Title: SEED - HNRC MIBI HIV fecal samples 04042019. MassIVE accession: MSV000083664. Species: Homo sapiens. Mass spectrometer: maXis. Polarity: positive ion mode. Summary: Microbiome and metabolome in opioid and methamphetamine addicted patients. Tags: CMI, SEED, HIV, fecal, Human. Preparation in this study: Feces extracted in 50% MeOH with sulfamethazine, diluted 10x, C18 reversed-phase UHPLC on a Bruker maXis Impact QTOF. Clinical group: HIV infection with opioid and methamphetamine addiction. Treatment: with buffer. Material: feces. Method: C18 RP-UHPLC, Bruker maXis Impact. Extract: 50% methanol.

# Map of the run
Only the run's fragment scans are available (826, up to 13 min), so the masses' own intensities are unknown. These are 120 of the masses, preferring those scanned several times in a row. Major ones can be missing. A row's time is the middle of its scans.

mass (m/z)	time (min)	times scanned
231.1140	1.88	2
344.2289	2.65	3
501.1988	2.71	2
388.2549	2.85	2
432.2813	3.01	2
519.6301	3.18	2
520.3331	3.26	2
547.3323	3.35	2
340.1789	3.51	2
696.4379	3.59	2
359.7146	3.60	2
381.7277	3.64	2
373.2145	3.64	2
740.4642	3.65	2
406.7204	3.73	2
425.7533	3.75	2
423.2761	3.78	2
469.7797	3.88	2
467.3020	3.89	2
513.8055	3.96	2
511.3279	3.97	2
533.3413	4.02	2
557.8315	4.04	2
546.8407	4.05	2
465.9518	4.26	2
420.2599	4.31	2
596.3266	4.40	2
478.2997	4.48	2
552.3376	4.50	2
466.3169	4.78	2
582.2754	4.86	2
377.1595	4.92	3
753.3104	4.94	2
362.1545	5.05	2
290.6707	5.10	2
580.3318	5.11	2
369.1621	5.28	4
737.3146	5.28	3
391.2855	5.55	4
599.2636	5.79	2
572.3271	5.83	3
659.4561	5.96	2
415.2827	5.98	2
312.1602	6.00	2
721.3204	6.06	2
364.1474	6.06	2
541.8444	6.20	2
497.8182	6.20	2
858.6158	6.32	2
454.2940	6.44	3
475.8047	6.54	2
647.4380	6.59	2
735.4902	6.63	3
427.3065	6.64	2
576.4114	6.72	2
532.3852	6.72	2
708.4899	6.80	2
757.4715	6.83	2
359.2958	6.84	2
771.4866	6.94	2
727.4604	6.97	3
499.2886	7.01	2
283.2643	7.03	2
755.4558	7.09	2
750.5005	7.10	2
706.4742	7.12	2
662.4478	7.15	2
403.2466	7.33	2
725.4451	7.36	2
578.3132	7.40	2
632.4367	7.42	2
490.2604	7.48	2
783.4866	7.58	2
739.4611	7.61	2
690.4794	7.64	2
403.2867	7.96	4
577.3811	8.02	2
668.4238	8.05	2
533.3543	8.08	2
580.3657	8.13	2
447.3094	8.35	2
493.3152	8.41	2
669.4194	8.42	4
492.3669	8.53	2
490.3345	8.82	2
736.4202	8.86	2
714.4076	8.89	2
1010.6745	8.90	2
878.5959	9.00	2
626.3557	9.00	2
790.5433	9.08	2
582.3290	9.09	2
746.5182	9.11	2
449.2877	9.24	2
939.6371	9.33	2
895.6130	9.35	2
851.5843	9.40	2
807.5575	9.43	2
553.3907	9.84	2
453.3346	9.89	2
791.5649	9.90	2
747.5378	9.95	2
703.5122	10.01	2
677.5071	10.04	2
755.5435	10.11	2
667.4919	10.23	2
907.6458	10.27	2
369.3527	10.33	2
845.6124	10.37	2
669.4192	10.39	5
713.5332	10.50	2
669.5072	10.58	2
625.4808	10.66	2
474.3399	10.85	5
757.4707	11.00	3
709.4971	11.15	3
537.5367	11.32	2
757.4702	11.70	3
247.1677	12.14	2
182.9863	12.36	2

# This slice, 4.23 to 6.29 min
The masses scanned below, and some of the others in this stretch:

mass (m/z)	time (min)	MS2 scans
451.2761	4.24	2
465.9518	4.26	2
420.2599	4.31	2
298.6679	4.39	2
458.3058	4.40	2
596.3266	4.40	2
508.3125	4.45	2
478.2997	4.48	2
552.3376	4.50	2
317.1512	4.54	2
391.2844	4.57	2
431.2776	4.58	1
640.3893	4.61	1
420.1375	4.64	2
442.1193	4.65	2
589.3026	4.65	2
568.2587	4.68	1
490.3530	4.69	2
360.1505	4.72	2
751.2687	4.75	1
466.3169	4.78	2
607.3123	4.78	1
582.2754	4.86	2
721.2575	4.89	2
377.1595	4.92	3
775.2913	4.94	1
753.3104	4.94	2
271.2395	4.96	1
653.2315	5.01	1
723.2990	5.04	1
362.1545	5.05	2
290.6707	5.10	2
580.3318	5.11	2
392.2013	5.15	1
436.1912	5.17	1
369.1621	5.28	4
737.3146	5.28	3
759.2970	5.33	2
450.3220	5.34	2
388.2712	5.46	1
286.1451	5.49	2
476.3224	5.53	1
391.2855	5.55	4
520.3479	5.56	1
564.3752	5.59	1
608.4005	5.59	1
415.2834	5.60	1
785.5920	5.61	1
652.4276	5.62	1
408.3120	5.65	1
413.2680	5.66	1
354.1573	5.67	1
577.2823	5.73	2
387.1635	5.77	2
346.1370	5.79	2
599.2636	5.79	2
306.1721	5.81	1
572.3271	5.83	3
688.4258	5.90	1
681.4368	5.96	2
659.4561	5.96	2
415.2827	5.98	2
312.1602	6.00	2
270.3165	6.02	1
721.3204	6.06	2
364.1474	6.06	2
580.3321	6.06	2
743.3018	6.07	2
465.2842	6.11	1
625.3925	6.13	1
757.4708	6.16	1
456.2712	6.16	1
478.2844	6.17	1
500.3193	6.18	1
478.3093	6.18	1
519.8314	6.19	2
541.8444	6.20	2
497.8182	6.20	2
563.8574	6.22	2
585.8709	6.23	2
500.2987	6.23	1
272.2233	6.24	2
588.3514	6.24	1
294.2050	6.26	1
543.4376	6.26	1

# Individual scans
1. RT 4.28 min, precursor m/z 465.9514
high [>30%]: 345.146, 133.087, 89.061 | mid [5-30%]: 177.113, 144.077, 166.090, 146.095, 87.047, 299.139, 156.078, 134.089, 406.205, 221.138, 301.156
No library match. No formula scored well. Low-mass fragments fit 144.077 C5H10N3O2+, 89.061 C4H9O2+.

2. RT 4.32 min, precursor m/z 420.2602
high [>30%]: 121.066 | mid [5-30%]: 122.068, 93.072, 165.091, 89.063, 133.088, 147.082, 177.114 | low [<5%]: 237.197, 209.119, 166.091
Likely OCCOCCOCCOCCOCCOCCOCCOc1ccccc1 (C20H34O8, [M+NH4]+). Estimated probability 0.76. Class: Phenol ethers.
Fragment ions: 121.066: C8H9O+ (piece *CCOc1ccccc1); 133.088: C6H13O3+ (piece *CCOCCOCCO); 147.082: C10H11O+; 165.091: C10H13O2+ (piece *CCOCCOc1ccccc1); 177.114: C8H17O4+ (piece *CCOCCOCCOCCO); 209.119: C12H17O3+ (piece *CCOCCOCCOc1ccccc1)
Chance of each structure for C20H34O8 [M+NH4]+: OCCOCCOCCOCCOCCOCCOCCOc1ccccc1 (0.76); something else (0.24)

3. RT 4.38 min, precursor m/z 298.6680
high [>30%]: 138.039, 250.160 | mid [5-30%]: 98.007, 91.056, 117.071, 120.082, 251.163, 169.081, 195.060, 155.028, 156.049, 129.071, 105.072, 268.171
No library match. No formula scored well. Low-mass fragments fit 91.056 C7H7+.

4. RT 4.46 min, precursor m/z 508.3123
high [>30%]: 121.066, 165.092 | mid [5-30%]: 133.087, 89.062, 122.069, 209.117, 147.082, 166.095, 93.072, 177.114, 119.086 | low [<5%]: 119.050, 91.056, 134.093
Likely OCCOCCOCCOCCOCCOCCOCCOCCOCCOc1ccccc1 (C24H42O10, [M+NH4]+). Estimated probability 0.75. Class: Phenol ethers.
Fragment ions: 91.056: C7H7+; 119.050: C8H7O+; 119.086: C9H11+; 121.066: C8H9O+ (piece *CCOc1ccccc1); 133.087: C6H13O3+ (piece *CCOCCOCCO); 147.082: C10H11O+; 165.092: C10H13O2+ (piece *CCOCCOc1ccccc1); 177.114: C8H17O4+ (piece *CCOCCOCCOCCO); 209.117: C12H17O3+ (piece *CCOCCOCCOc1ccccc1)
Chance of each structure for C24H42O10 [M+NH4]+: OCCOCCOCCOCCOCCOCCOCCOCCOCCOc1ccccc1 (0.75); something else (0.25)

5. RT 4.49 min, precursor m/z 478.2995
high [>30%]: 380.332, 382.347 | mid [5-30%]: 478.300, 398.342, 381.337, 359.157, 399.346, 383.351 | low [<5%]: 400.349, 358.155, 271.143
Ion formula probably C27H44NO4S+.

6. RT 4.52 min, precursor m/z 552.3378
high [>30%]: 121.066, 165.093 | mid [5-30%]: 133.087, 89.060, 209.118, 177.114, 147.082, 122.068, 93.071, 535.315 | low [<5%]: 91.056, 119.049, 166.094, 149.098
Likely OCCOCCOCCOCCOCCOCCOCCOCCOCCOCCOc1ccccc1 (C26H46O11, [M+NH4]+). Estimated probability 0.73. Class: Phenol ethers.
Fragment ions: 89.060: C4H9O2+ (piece *CCOCCO); 91.056: C7H7+; 93.071: C7H9+; 121.066: C8H9O+ (piece *CCOc1ccccc1); 133.087: C6H13O3+ (piece *CCOCCOCCO); 147.082: C10H11O+; 165.093: C10H13O2+ (piece *CCOCCOc1ccccc1); 177.114: C8H17O4+ (piece *CCOCCOCCOCCO); 209.118: C12H17O3+ (piece *CCOCCOCCOc1ccccc1); 535.315: C26H47O11+
Chance of each structure for C26H46O11 [M+NH4]+: OCCOCCOCCOCCOCCOCCOCCOCCOCCOCCOc1ccccc1 (0.73); something else (0.27)

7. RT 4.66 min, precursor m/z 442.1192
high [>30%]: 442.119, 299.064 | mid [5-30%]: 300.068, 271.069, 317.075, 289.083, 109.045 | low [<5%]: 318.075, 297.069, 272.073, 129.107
Likely Dolutegravir, CC1CCOC2Cn3cc(C(=O)NCc4ccc(F)cc4F)c(=O)c(O)c3C(=O)N12 (C20H19F2N3O5, [M+Na]+). Estimated probability 0.87. Class: Pyridines and derivatives.
Fragment ions: 109.045: C7H6F+ fluorobenzyl; 442.119: precursor
Chance of each structure for C20H19F2N3O5 [M+Na]+: Dolutegravir, CC1CCOC2Cn3cc(C(=O)NCc4ccc(F)cc4F)c(=O)c(O)c3C(=O)N12 (0.87); something else (0.13)

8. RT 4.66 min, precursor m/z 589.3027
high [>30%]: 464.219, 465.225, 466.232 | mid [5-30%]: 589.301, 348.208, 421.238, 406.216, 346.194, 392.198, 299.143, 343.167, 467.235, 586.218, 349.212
Ion C33H41N4O6+, likely [M+H]+ of C33H40N4O6; structure open. Estimated probability 0.87. Class: Tetrapyrroles and derivatives.
Fragment ions: 299.143: C17H19N2O3+; 346.194: C22H24N3O+; 348.208: C22H26N3O+; 392.198: C23H26N3O3+; 406.216: C24H28N3O3+; 464.219: C26H30N3O5+; 466.232: C30H30N2O3+•; 589.301: precursor
Chance of each structure for C33H40N4O6 [M+H]+: CC=C1C(=CC2=NC(=Cc3[nH]c(CC4NC(=O)C(CC)=C4C)c(C)c3CCC(=O)O)C(CCC(=O)O)=C2C)NC(=O)C1C (in silico) (0.13); something else (0.87)

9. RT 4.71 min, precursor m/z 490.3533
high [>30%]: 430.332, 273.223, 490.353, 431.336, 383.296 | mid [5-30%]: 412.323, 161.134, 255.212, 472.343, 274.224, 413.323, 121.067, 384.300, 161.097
Ion C29H48NO5+, likely [M+H]+ of C29H47NO5; structure open. Estimated probability 0.94. Class: Steroids and steroid derivatives.
Fragment ions: 121.067: C8H9O+; 161.097: C11H13O+; 161.134: C12H17+; 255.212: C19H27+; 273.223: C19H29O+; 383.296: C26H39O2+; 412.323: C27H42NO2+; 472.343: C29H46NO4+; 490.353: precursor
Chance of each structure for C29H47NO5 [M+H]+: CC(=O)OC1CC(CO)CNC12OC1CC3C4CCC5CC(O)CCC5(C)C4CCC3(C)C1C2C (in silico) (0.15); CC(=O)OC1CCC2(C)C(CCC3C2CCC2(C)C3CC3OC4(NCC(CO)CC4O)C(C)C32)C1 (in silico) (0.03); something else (0.82)

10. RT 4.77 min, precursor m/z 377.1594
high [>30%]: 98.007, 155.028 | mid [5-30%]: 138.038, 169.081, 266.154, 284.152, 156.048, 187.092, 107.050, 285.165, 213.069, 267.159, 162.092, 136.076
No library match. No formula scored well.

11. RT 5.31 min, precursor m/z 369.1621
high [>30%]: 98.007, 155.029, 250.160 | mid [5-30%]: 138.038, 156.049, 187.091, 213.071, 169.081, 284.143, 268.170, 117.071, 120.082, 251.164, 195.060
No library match. No formula scored well. Low-mass fragments fit 120.082 C8H10N+, 117.071 C9H9+.

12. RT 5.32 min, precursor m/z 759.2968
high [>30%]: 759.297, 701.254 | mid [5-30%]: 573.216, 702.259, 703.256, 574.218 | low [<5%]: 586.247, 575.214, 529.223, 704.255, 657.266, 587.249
Tentatively Hydroxy Ritonavir, CC(C)C(NC(=O)N(C)Cc1csc(C(C)(C)O)n1)C(=O)NC(Cc1ccccc1)CC(O)C(Cc1ccccc1)NC(=O)OCc1cncs1 (C37H48N6O6S2, [M+Na]+). Estimated probability 0.57. Class: Carboxylic acids and derivatives.
Fragment ions: 701.254: C35H42N4NaO6S2+; 759.297: precursor
Chance of each structure for C37H48N6O6S2 [M+Na]+: Hydroxy Ritonavir, CC(C)C(NC(=O)N(C)Cc1csc(C(C)(C)O)n1)C(=O)NC(Cc1ccccc1)CC(O)C(Cc1ccccc1)NC(=O)OCc1cncs1 (0.57); something else (0.43)

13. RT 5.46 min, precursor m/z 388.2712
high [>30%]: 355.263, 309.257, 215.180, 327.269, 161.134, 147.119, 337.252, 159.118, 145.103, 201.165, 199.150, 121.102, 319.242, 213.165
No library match. No formula scored well. Low-mass fragments fit 161.134 C12H17+, 159.118 C12H15+, 147.119 C11H15+, 145.103 C11H13+, 121.102 C9H13+.

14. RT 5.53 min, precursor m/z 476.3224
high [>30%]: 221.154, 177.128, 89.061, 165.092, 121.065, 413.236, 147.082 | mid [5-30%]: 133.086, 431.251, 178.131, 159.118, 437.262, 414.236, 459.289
Ion C24H46NO8+, likely [M+NH4]+ of C24H42O8; structure open. This scan alone may not settle the call. Estimated probability 0.90.
Fragment ions: 89.061: C4H9O2+; 121.065: C8H9O+; 147.082: C10H11O+; 159.118: C12H15+; 165.092: C10H13O2+; 177.128: C12H17O+
Chance of each structure for C24H42O8 [M+NH4]+: CC(C)(C)c1ccc(OCCOCCOCCOCCOCCOCCOCCO)cc1 (in silico) (0.15); something else (0.85)

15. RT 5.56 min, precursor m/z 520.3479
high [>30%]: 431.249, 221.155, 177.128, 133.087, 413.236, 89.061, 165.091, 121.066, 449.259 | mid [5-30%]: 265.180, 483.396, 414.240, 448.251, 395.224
Ion C26H50NO9+, likely [M+NH4]+ of C26H46O9; structure open. Estimated probability 0.78.
Fragment ions: 89.061: C4H9O2+; 121.066: C8H9O+; 133.087: C6H13O3+; 165.091: C10H13O2+; 177.128: C12H17O+; 221.155: C14H21O2+; 265.180: C16H25O3+
Chance of each structure for C26H46O9 [M+NH4]+: CC(C)(C)c1ccc(OCCOCCOCCOCCOCCOCCOCCOCCO)cc1 (in silico) (0.14); something else (0.86)

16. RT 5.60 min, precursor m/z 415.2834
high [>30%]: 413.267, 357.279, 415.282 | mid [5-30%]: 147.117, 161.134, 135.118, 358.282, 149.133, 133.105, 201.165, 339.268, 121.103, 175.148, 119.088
Ion formula C24H40NaO4+; adduct and structure open. Estimated probability 1.00.
Fragment ions: 121.103: C9H13+; 135.118: C10H15+; 147.117: C11H15+; 149.133: C11H17+; 161.134: C12H17+; 201.165: C15H21+; 339.268: C22H36NaO+; 357.279: C22H38NaO2+; 415.282: precursor

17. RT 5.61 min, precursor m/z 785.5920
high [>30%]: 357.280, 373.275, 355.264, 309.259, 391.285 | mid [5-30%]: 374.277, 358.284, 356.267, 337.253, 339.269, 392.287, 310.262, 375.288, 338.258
Ion formula probably C48H81O8+. Estimated probability 0.58.
Fragment ions: 309.259: C23H33+; 337.253: C24H33O+; 339.269: C24H35O+; 355.264: C24H35O2+; 357.280: C24H37O2+; 373.275: C24H37O3+; 391.285: C24H39O4+

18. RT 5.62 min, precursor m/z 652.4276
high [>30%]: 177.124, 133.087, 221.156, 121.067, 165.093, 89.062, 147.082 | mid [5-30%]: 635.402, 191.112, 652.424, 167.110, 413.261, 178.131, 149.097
Ion C32H62NO12+, likely [M+NH4]+ of C32H58O12; structure open. This scan alone may not settle the call. Estimated probability 0.73.
Fragment ions: 121.067: C8H9O+; 133.087: C6H13O3+; 147.082: C10H11O+; 149.097: C10H13O+; 165.093: C10H13O2+; 221.156: C14H21O2+; 635.402: C32H59O12+; 652.424: precursor
Chance of each structure for C32H58O12 [M+NH4]+: CC(C)(C)c1ccc(OCCOCCOCCOCCOCCOCCOCCOCCOCCOCCOCCO)cc1 (in silico) (0.14); something else (0.86)

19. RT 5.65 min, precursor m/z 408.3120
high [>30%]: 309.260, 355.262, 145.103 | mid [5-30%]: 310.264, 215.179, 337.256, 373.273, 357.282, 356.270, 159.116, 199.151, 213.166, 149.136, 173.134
Ion formula C24H42NO4+; adduct and structure open. This scan alone may not settle the call.

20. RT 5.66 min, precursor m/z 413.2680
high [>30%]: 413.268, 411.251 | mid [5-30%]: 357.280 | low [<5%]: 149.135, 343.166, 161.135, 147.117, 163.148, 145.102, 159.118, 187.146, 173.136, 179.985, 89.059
Ion formula probably C24H38NaO4+. This scan alone may not settle the call.

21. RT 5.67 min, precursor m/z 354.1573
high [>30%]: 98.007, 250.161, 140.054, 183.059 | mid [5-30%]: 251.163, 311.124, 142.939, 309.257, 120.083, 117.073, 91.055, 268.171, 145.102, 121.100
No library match. No formula scored well. Low-mass fragments fit 120.083 C8H10N+, 91.055 C7H7+.

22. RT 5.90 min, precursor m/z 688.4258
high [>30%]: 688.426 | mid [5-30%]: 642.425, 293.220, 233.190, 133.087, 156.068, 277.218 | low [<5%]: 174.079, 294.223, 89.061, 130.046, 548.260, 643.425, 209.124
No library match. No formula scored well. Neutral losses: CH2O2 to 642.425. Low-mass fragments fit 89.061 C4H9O2+.

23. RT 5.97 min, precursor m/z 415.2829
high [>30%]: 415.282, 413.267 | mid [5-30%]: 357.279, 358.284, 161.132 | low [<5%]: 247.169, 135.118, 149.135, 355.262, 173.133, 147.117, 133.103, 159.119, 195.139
Ion formula C24H40NaO4+; adduct and structure open.

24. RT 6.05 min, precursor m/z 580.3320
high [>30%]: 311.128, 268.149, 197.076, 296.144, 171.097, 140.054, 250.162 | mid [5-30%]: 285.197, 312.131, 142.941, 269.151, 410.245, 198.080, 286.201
[M+H]+ of C32H45N5O3S; a weak lead is CC(C)c1nc(CN(C)C(=O)NC(C(=O)NC(Cc2ccccc2)CC(O)C(N)Cc2ccccc2)C(C)C)cs1 or something close to it. Estimated probability 0.52. Class: Carboxylic acids and derivatives.
Fragment ions: 140.054: C7H10NS+; 171.097: C8H15N2S+; 197.076: C9H13N2OS+; 250.162: C18H20N+; 268.149: C13H22N3OS+; 311.128: C17H17N3O3+•; 410.245: C24H32N3O3+
Chance of each structure for C32H45N5O3S [M+H]+: CC(C)c1nc(CN(C)C(=O)NC(C(=O)NC(Cc2ccccc2)CC(O)C(N)Cc2ccccc2)C(C)C)cs1 (0.45); something else (0.55)

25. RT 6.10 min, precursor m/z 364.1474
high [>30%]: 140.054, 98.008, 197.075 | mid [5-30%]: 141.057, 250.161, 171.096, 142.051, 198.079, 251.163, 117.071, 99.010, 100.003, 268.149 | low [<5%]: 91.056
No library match. No formula scored well. Low-mass fragments fit 142.051 C6H8NO3+, 117.071 C9H9+, 100.003 C3H2NO3+.

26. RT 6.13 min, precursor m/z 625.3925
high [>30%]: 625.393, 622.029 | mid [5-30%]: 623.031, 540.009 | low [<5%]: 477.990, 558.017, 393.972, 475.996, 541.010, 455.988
Ion formula probably C32H58NaO10+. This ion alone may not settle the call.

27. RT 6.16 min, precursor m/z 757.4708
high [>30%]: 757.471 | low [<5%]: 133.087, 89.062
Ion C38H70NaO13+, likely [M+Na]+ of C38H70O13; structure open. This ion alone may not settle the call. Estimated probability 0.83.
Fragment ions: 89.062: C4H9O2+; 133.087: C6H13O3+; 757.471: precursor

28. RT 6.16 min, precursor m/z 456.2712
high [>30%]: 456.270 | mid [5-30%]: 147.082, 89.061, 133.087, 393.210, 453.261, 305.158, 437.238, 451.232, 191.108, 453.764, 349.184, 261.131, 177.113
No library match. No formula scored well. Low-mass fragments fit 89.061 C4H9O2+.

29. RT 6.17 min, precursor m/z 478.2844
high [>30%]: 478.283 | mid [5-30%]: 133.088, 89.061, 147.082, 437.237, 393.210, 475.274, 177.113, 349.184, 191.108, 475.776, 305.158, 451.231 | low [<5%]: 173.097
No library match. No formula scored well. Low-mass fragments fit 89.061 C4H9O2+.

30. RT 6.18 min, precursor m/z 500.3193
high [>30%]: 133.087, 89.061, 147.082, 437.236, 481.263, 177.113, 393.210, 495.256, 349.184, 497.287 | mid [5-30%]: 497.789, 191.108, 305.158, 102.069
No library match. No formula scored well. Low-mass fragments fit 89.061 C4H9O2+.

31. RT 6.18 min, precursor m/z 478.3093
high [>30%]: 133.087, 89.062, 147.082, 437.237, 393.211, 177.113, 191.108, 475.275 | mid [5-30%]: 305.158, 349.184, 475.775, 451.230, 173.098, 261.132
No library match. No formula scored well. Low-mass fragments fit 89.062 C4H9O2+.

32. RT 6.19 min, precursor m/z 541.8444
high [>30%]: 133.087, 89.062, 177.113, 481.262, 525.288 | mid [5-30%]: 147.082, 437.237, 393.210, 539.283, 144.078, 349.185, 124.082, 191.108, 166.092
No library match. No formula scored well. Low-mass fragments fit 89.062 C4H9O2+.

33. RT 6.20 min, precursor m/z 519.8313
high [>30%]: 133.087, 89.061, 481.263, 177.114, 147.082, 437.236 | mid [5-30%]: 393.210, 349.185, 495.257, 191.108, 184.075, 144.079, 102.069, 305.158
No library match. No formula scored well. Low-mass fragments fit 89.061 C4H9O2+.

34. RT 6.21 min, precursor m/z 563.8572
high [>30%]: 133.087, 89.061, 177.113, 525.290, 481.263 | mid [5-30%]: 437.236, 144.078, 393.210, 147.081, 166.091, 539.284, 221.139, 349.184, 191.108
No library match. No formula scored well. Low-mass fragments fit 89.061 C4H9O2+.

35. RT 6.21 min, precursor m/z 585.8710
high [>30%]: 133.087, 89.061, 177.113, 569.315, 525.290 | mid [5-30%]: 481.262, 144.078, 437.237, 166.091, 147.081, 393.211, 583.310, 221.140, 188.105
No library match. No formula scored well. Low-mass fragments fit 89.061 C4H9O2+.

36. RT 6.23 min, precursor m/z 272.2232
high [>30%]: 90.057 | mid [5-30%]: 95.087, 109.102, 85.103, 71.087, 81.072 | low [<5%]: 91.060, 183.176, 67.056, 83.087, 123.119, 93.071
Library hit: CCCCCCCCCCCC(=O)NC(C)C(=O)O; C15H29NO3; [M+H]+. The spectrum does not place double bonds or branches.
Fragment ions: 81.072: C6H9+; 83.087: C6H11+; 85.103: C6H13+; 90.057: C3H8NO2+; 93.071: C7H9+; 95.087: C7H11+; 109.102: C8H13+; 123.119: C9H15+; 183.176: C12H23O+

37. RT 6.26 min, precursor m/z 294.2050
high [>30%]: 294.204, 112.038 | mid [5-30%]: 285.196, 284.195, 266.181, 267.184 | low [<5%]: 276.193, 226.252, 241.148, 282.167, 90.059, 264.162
Elutes with scan 36, and together they fit one molecule, C15H29NO3, as [M+H]+ there and [M+Na]+ here. From this scan alone: [M+Na]+ of C15H29NO3; probably N-Dodecanoyl-N-methylglycine, CCCCCCCCCCCC(=O)N(C)CC(=O)O or a near isomer. Estimated probability 0.84.
Fragment ions: 112.038: C3H7NNaO2+; 294.204: precursor

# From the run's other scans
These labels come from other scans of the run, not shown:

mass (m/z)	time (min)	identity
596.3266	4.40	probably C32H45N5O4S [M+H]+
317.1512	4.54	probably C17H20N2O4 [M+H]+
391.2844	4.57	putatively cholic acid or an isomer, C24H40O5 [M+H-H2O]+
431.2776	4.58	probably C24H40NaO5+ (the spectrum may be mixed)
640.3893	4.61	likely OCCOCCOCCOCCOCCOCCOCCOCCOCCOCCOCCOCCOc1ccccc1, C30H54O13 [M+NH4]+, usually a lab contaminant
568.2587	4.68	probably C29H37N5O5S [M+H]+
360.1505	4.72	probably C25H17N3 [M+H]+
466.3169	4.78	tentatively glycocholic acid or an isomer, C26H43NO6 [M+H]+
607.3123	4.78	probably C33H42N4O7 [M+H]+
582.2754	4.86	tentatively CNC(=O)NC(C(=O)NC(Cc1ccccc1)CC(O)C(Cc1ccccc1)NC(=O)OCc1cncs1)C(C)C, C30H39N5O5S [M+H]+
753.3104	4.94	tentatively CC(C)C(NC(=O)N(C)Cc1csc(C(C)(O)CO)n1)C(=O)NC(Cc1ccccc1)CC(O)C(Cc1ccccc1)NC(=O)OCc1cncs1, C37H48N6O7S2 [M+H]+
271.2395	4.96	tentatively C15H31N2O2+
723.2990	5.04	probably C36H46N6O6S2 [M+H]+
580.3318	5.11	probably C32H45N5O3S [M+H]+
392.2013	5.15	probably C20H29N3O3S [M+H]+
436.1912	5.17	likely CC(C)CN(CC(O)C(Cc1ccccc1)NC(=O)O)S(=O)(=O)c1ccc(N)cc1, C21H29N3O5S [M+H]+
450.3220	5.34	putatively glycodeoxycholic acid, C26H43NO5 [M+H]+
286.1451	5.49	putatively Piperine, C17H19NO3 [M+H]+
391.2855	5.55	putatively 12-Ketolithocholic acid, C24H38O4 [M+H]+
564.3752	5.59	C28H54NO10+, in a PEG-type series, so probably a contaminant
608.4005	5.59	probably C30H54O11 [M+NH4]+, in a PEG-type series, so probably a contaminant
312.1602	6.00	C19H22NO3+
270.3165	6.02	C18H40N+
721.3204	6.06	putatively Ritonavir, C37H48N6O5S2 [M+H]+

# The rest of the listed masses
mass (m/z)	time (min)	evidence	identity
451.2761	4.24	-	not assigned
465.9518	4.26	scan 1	not assigned
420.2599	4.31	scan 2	likely OCCOCCOCCOCCOCCOCCOCCOc1ccccc1, C20H34O8 [M+NH4]+, usually a lab contaminant
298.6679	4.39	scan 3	not assigned
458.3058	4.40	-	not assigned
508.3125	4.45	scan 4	likely OCCOCCOCCOCCOCCOCCOCCOCCOCCOc1ccccc1, C24H42O10 [M+NH4]+, usually a lab contaminant
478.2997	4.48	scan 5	tentatively C27H44NO4S+
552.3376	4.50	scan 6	likely OCCOCCOCCOCCOCCOCCOCCOCCOCCOCCOc1ccccc1, C26H46O11 [M+NH4]+, usually a lab contaminant
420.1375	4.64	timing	probably [M+H]+ of the molecule that gives 442.1193 (likely Dolutegravir)
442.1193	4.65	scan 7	likely Dolutegravir, C20H19F2N3O5 [M+Na]+
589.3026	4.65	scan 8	probably C33H40N4O6 [M+H]+
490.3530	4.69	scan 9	probably C29H47NO5 [M+H]+
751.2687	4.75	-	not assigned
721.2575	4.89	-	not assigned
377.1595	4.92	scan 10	not assigned
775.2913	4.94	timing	probably [M+Na]+ of the molecule that gives 753.3104 (C37H48N6O7S2)
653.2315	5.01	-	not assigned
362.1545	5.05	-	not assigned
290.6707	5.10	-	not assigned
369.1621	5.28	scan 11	not assigned
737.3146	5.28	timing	probably [M+H]+ of the molecule that gives 759.2970 (tentatively Hydroxy Ritonavir)
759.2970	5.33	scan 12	tentatively Hydroxy Ritonavir, C37H48N6O6S2 [M+Na]+
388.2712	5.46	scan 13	not assigned
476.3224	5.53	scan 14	probably C24H42O8 [M+NH4]+, in a PEG-type series, so probably a contaminant
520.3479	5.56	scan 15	probably C26H46O9 [M+NH4]+, in a PEG-type series, so probably a contaminant
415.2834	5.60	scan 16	C24H40NaO4+
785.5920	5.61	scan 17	tentatively C48H81O8+
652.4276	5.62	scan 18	probably C32H58O12 [M+NH4]+, in a PEG-type series, so probably a contaminant
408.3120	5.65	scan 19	probably C24H42NO4+
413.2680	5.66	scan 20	tentatively C24H38NaO4+
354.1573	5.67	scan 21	not assigned
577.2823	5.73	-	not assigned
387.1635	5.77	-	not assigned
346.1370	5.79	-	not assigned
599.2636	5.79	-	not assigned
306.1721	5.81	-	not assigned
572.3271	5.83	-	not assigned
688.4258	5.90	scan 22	not assigned
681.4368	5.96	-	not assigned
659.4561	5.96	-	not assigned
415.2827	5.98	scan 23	probably C24H40NaO4+
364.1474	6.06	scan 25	not assigned
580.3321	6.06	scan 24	tentatively CC(C)c1nc(CN(C)C(=O)NC(C(=O)NC(Cc2ccccc2)CC(O)C(N)Cc2ccccc2)C(C)C)cs1 or an isomer, C32H45N5O3S [M+H]+
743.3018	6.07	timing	probably [M+Na]+ of the molecule that gives 721.3204 (putatively Ritonavir)
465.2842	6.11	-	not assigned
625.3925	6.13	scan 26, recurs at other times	tentatively C32H58NaO10+ (perhaps background, or a peak's tail)
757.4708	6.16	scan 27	probably C38H70O13 [M+Na]+
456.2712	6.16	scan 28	not assigned
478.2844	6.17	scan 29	not assigned
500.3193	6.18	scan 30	not assigned
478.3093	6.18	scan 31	not assigned
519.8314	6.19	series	probably an ethoxylated polymer, one of a series 44.026 Da apart in neutral mass
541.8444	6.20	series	probably an ethoxylated polymer, one of a series 44.026 Da apart in neutral mass
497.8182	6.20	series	probably an ethoxylated polymer, one of a series 44.026 Da apart in neutral mass
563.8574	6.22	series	probably an ethoxylated polymer, one of a series 44.026 Da apart in neutral mass
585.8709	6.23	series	probably an ethoxylated polymer, one of a series 44.026 Da apart in neutral mass
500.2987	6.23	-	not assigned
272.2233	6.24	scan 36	putatively CCCCCCCCCCCC(=O)NC(C)C(=O)O or an isomer, C15H29NO3 [M+H]+
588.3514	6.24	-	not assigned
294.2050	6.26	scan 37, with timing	likely N-Dodecanoyl-N-methylglycine or an isomer, C15H29NO3 [M+Na]+, usually a lab contaminant, though it may just be [M+Na]+ of the molecule that gives 272.2233 (putatively CCCCCCCCCCCC(=O)NC(C)C(=O)O or an isomer)
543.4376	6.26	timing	probably [2M+H]+ of the molecule that gives 272.2233 (putatively CCCCCCCCCCCC(=O)NC(C)C(=O)O or an isomer)

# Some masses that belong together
- At 4.65 min, 2 masses probably come from one molecule, likely Dolutegravir (C20H19F2N3O5): 442.1193 [M+Na]+ and 420.1375 [M+H]+.
- At 4.94 min, 2 masses probably come from one molecule, tentatively CC(C)C(NC(=O)N(C)Cc1csc(C(C)(O)CO)n1)C(=O)NC(Cc1ccccc1)CC(O)C(Cc1ccccc1)NC(=O)OCc1cncs1 (C37H48N6O7S2): 753.3104 [M+H]+ and 775.2913 [M+Na]+.
- At 5.33 min, 2 masses probably come from one molecule, tentatively Hydroxy Ritonavir (C37H48N6O6S2): 759.2970 [M+Na]+ and 737.3146 [M+H]+.
- At 6.06 min, 2 masses probably come from one molecule, putatively Ritonavir (C37H48N6O5S2): 721.3204 [M+H]+ and 743.3018 [M+Na]+.
- At 6.24 min, 2 masses probably come from one molecule, putatively CCCCCCCCCCCC(=O)NC(C)C(=O)O or an isomer (C15H29NO3): 272.2233 [M+H]+ and 543.4376 [2M+H]+.